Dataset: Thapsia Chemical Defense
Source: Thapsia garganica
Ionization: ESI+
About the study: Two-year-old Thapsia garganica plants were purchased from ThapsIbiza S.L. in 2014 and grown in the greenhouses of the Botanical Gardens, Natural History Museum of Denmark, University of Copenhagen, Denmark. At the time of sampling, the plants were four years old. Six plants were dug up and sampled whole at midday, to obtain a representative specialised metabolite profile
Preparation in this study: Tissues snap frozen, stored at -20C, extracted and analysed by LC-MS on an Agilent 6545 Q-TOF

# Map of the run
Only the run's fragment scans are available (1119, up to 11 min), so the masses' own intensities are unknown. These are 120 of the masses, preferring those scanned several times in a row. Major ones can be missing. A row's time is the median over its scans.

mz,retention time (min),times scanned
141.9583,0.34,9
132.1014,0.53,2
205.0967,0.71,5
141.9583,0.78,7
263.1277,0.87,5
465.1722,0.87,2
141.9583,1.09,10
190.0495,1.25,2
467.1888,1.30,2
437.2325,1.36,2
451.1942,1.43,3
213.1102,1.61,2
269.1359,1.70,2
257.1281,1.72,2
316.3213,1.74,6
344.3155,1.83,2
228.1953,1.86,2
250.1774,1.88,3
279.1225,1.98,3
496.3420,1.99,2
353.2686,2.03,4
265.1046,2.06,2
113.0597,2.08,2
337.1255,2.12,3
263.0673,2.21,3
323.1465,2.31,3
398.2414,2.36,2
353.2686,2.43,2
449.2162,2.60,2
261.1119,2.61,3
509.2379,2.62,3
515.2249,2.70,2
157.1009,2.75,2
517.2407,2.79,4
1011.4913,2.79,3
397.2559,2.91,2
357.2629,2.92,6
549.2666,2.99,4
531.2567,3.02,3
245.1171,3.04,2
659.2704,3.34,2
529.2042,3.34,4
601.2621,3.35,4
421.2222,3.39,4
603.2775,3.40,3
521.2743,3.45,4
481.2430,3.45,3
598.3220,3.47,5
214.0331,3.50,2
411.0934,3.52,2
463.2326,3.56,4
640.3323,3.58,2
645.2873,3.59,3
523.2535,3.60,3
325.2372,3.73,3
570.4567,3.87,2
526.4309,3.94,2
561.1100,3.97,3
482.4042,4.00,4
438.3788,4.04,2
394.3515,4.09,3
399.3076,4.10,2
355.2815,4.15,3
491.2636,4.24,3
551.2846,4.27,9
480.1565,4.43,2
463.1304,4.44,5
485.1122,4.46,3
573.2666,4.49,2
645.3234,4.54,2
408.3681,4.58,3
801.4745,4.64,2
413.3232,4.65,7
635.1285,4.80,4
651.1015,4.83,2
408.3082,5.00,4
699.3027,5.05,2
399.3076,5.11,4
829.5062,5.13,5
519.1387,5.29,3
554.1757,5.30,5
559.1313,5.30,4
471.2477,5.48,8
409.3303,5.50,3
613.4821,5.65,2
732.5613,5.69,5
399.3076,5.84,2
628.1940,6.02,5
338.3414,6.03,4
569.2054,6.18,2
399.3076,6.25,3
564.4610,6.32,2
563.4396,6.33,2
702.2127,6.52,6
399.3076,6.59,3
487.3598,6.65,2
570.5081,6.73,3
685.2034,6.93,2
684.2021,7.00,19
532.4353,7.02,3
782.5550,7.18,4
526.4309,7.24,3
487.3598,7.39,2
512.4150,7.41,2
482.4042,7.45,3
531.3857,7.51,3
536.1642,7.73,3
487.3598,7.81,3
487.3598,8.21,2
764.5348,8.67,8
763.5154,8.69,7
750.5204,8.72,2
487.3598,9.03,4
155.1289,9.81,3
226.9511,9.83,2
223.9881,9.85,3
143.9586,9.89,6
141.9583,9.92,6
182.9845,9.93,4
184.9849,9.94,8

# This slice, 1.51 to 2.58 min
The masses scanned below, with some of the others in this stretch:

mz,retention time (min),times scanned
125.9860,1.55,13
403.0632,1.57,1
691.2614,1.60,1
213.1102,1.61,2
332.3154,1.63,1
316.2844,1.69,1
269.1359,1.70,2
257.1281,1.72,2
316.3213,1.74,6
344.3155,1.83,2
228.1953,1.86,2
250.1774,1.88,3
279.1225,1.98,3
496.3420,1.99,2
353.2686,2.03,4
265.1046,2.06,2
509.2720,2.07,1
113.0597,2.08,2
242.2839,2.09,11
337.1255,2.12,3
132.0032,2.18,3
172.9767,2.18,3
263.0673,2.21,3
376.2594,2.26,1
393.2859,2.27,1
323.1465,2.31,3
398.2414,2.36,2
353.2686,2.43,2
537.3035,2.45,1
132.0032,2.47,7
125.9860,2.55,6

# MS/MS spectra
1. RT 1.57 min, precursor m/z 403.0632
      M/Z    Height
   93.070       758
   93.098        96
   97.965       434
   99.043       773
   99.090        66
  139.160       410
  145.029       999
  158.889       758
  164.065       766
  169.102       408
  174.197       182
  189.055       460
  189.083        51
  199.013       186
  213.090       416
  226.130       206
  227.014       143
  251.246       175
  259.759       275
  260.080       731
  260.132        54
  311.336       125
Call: Ion C17H16NaO10+, likely [M+Na]+ of C17H16O10; structure open. A better scan would help confirm this. Confidence 0.91.

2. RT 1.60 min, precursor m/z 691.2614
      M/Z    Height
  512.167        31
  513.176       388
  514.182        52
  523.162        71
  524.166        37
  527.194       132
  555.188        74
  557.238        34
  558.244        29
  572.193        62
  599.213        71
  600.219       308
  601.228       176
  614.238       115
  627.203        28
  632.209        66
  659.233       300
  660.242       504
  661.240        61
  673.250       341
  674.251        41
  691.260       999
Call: Mass differences fit H2O to 673.250, CH4O to 659.233. Candidate ion formulas, none certain: C38H40N2NaO9+ 0.56; C35H39N4O11+ 0.21. If right, neutral C38H40N2O9, [M+Na]+. Assuming C38H40N2NaO9+: fragments: 673.250 C38H38N2NaO8+, 659.233 C37H36N2NaO8+, 513.176 C31H26N2NaO4+. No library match.

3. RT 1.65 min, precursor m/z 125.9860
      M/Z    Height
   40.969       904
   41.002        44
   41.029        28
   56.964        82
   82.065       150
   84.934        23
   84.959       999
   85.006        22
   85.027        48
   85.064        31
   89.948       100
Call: Likely inorganic or metal-containing ion. Confidence 0.80.

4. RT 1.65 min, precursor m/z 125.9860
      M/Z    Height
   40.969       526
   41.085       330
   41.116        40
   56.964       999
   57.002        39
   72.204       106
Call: Likely inorganic or metal-containing ion. A better scan would help confirm this. Confidence 0.58.

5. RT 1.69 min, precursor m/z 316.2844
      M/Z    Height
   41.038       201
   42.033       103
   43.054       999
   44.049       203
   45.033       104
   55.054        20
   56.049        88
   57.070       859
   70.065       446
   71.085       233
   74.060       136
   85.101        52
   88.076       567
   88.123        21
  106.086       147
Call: Fragment formulas: 88.076 C4H10NO+, 71.085 C5H11+, 70.065 C4H8N+, 57.070 C4H9+, 44.049 C2H6N+, 43.054 C3H7+. Ion C18H38NO3+, likely [M+H]+ of C18H37NO3; structure open. Confidence 0.77.

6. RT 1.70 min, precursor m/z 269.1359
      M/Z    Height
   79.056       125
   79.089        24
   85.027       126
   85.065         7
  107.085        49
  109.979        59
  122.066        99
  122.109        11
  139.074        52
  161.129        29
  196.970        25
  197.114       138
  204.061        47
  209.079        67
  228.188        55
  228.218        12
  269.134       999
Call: Ion C12H22NaO5+, likely [M+Na]+ of C12H22O5; structure open. This ion alone may not settle the call. Confidence 0.88.

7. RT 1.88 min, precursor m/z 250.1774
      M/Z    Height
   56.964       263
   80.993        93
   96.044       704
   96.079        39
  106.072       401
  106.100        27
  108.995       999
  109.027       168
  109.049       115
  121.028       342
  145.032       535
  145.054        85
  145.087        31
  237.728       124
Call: Ion formula C13H25NNaO2+; adduct and structure open. This ion alone may not settle the call. Much of the strong signal is not assigned to this ion.

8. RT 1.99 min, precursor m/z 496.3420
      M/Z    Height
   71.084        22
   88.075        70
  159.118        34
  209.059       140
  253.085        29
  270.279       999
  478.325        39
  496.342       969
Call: Ion C31H46NO4+, likely [M+H]+ of C31H45NO4; structure open. A better scan would help confirm this. Confidence 0.78.

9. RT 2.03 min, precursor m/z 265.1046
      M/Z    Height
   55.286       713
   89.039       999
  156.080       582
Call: Best ion formula, uncertain: C12H18NaO5+. A better scan would help confirm this. Much of the strong signal is not assigned to this ion.

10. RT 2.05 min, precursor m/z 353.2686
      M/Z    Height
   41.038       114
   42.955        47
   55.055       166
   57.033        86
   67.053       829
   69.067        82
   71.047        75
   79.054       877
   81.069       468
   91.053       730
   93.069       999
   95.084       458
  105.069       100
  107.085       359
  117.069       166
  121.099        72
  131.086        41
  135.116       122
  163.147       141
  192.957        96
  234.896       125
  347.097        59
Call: Fragment formulas: 93.069 C7H9+, 79.054 C6H7+, 67.053 C5H7+. Probably MG 18:3, C21H36O4, as [M+H]+. Confidence 0.76.

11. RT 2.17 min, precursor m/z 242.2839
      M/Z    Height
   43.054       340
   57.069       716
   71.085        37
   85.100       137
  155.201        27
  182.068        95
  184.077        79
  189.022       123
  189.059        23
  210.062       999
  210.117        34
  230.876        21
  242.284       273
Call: Assigned ions: 85.100 C6H13+, 57.069 C4H9+, 43.054 C3H7+. Ion formula C16H36N+; adduct and structure open. Confidence 1.00. Class: Organonitrogen compounds.

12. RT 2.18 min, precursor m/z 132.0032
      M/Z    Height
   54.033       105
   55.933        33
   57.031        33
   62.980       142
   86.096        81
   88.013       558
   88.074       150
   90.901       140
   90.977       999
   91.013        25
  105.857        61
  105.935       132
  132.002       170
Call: Likely salt cluster ion: C3H4NO2Na2+. A better scan would help confirm this. Confidence 0.95.

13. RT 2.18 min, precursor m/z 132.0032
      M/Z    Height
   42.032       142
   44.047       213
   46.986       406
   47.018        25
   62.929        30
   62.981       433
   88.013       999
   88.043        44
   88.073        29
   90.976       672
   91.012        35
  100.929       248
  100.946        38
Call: Likely salt cluster ion: C3H4NO2Na2+. A better scan would help confirm this. Confidence 0.95.

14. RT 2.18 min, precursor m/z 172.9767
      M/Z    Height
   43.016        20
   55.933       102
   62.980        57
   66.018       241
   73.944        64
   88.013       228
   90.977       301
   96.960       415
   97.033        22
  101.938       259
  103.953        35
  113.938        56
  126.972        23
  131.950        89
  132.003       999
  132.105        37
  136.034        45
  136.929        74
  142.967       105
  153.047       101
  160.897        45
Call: Likely inorganic or metal-containing ion. Confidence 0.80.

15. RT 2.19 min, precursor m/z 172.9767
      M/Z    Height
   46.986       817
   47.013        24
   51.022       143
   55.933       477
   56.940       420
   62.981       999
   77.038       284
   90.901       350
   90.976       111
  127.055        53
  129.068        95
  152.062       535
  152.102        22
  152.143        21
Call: Likely inorganic or metal-containing ion. Confidence 0.80.

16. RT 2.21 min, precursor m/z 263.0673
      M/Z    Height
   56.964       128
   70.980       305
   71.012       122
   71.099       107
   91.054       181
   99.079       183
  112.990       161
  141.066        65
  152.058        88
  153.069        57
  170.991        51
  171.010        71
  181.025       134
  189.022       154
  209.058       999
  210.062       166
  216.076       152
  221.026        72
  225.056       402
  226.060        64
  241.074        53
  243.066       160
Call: Ion formula C15H12NaO3+; adduct and structure open. A better scan would help confirm this.

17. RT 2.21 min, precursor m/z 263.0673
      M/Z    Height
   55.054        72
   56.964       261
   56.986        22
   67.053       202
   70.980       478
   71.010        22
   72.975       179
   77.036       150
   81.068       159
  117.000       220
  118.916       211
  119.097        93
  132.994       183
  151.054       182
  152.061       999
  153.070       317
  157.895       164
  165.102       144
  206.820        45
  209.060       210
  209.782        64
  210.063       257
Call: Assigned ions: 209.060 C14H9O2+, 153.070 C12H9+, 151.054 C12H7+, 67.053 C5H7+. Tentatively Methyl 2-benzoylbenzoate, COC(=O)c1ccccc1C(=O)c1ccccc1 (C15H12O3, [M+Na]+).

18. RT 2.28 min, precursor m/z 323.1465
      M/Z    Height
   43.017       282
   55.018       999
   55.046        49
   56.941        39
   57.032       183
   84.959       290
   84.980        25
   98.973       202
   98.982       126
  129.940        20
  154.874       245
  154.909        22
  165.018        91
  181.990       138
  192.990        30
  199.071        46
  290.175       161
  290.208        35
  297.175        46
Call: Best ion formula, uncertain: C15H24NaO6+. A better scan would help confirm this.

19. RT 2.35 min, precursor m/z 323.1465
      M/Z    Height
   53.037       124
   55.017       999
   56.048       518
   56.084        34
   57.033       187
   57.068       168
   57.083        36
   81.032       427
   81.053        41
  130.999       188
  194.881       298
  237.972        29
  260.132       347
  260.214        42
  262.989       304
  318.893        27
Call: Best ion formula, uncertain: C15H24NaO6+. A better scan would help confirm this.

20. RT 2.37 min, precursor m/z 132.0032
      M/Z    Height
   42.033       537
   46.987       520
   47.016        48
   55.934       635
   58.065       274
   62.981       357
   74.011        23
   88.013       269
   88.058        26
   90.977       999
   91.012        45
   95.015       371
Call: Likely inorganic or metal-containing ion. Confidence 0.80.

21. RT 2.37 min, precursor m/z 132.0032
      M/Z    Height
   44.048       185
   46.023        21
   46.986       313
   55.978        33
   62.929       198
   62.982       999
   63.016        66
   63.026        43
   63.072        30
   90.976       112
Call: Likely inorganic or metal-containing ion. A better scan would help confirm this. Confidence 0.78.

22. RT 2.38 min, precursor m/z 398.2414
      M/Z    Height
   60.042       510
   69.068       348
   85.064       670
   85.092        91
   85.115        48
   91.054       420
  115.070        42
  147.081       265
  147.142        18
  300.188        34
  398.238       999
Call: Tentatively CC(C)(C)C(=O)Nc1cc(NC(=O)C(C)(C)C)cc(NC(=O)C(C)(C)C)c1 (C21H33N3O3, [M+Na]+). This ion alone may not settle the call. Confidence 0.52.

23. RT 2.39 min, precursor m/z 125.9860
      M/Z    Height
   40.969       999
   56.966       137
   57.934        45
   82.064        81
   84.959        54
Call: Likely inorganic or metal-containing ion. Confidence 0.80.

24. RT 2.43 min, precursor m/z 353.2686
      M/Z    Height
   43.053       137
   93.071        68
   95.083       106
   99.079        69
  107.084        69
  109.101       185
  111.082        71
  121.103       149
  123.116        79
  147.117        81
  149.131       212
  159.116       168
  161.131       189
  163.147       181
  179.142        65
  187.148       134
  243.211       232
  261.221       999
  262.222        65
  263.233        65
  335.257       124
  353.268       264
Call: Mass differences fit H2O to 335.257. Fragment formulas: 261.221 C18H29O+, 243.211 C18H27+, 149.131 C11H17+. A weak lead: MG 18:3, C21H36O4, [M+H]+. Confidence 0.57.

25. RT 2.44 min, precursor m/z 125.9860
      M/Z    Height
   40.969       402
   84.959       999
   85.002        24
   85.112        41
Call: Likely inorganic or metal-containing ion. Confidence 0.80.

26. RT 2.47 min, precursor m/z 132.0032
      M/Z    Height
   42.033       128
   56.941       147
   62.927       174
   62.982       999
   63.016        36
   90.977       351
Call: Likely inorganic or metal-containing ion. Confidence 0.80.

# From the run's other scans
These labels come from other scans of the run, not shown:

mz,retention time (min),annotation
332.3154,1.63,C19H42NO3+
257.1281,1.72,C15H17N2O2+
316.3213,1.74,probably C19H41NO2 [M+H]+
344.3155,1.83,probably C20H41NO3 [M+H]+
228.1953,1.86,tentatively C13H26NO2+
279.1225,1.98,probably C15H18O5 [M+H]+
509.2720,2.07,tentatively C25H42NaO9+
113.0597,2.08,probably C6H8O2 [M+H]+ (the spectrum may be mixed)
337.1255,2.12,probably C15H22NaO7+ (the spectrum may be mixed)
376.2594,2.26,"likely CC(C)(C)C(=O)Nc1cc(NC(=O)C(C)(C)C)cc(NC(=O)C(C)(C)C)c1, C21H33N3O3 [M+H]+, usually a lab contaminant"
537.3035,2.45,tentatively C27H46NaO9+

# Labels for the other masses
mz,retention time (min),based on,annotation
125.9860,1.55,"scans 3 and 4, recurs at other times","probably an inorganic or metal-containing ion (perhaps background, or a peak's tail)"
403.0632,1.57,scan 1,probably C17H16O10 [M+Na]+
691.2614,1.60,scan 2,unknown
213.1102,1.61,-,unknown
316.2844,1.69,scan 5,probably C18H37NO3 [M+H]+
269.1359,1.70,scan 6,probably C12H22O5 [M+Na]+
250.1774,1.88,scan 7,probably C13H25NNaO2+ (the spectrum may be mixed)
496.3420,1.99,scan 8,probably C31H45NO4 [M+H]+
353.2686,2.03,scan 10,"likely MG 18:3, C21H36O4 [M+H]+"
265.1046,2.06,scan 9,tentatively C12H18NaO5+ (the spectrum may be mixed)
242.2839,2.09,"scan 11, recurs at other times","C16H36N+ (perhaps background, or a peak's tail)"
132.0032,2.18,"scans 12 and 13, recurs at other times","probably a salt cluster ion (perhaps background, or a peak's tail)"
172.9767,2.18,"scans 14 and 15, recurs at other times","probably an inorganic or metal-containing ion (perhaps background, or a peak's tail)"
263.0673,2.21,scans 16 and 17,"tentatively Methyl 2-benzoylbenzoate, C15H12O3 [M+Na]+, usually a lab contaminant"
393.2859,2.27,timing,"probably [M+NH4]+ of the molecule that gives 376.2594 (C21H33N3O3), usually a lab contaminant"
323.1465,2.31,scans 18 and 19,tentatively C15H24NaO6+
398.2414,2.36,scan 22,"tentatively CC(C)(C)C(=O)Nc1cc(NC(=O)C(C)(C)C)cc(NC(=O)C(C)(C)C)c1, C21H33N3O3 [M+Na]+, usually a lab contaminant"
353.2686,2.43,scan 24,"tentatively MG 18:3, C21H36O4 [M+H]+"
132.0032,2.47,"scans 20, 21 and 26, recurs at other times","probably an inorganic or metal-containing ion (perhaps background, or a peak's tail)"
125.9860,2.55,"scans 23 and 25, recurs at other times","probably an inorganic or metal-containing ion (perhaps background, or a peak's tail)"

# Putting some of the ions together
- At 2.26 min, 2 masses probably come from one molecule, likely CC(C)(C)C(=O)Nc1cc(NC(=O)C(C)(C)C)cc(NC(=O)C(C)(C)C)c1 (C21H33N3O3), usually a lab contaminant: 376.2594 [M+H]+ and 393.2859 [M+NH4]+.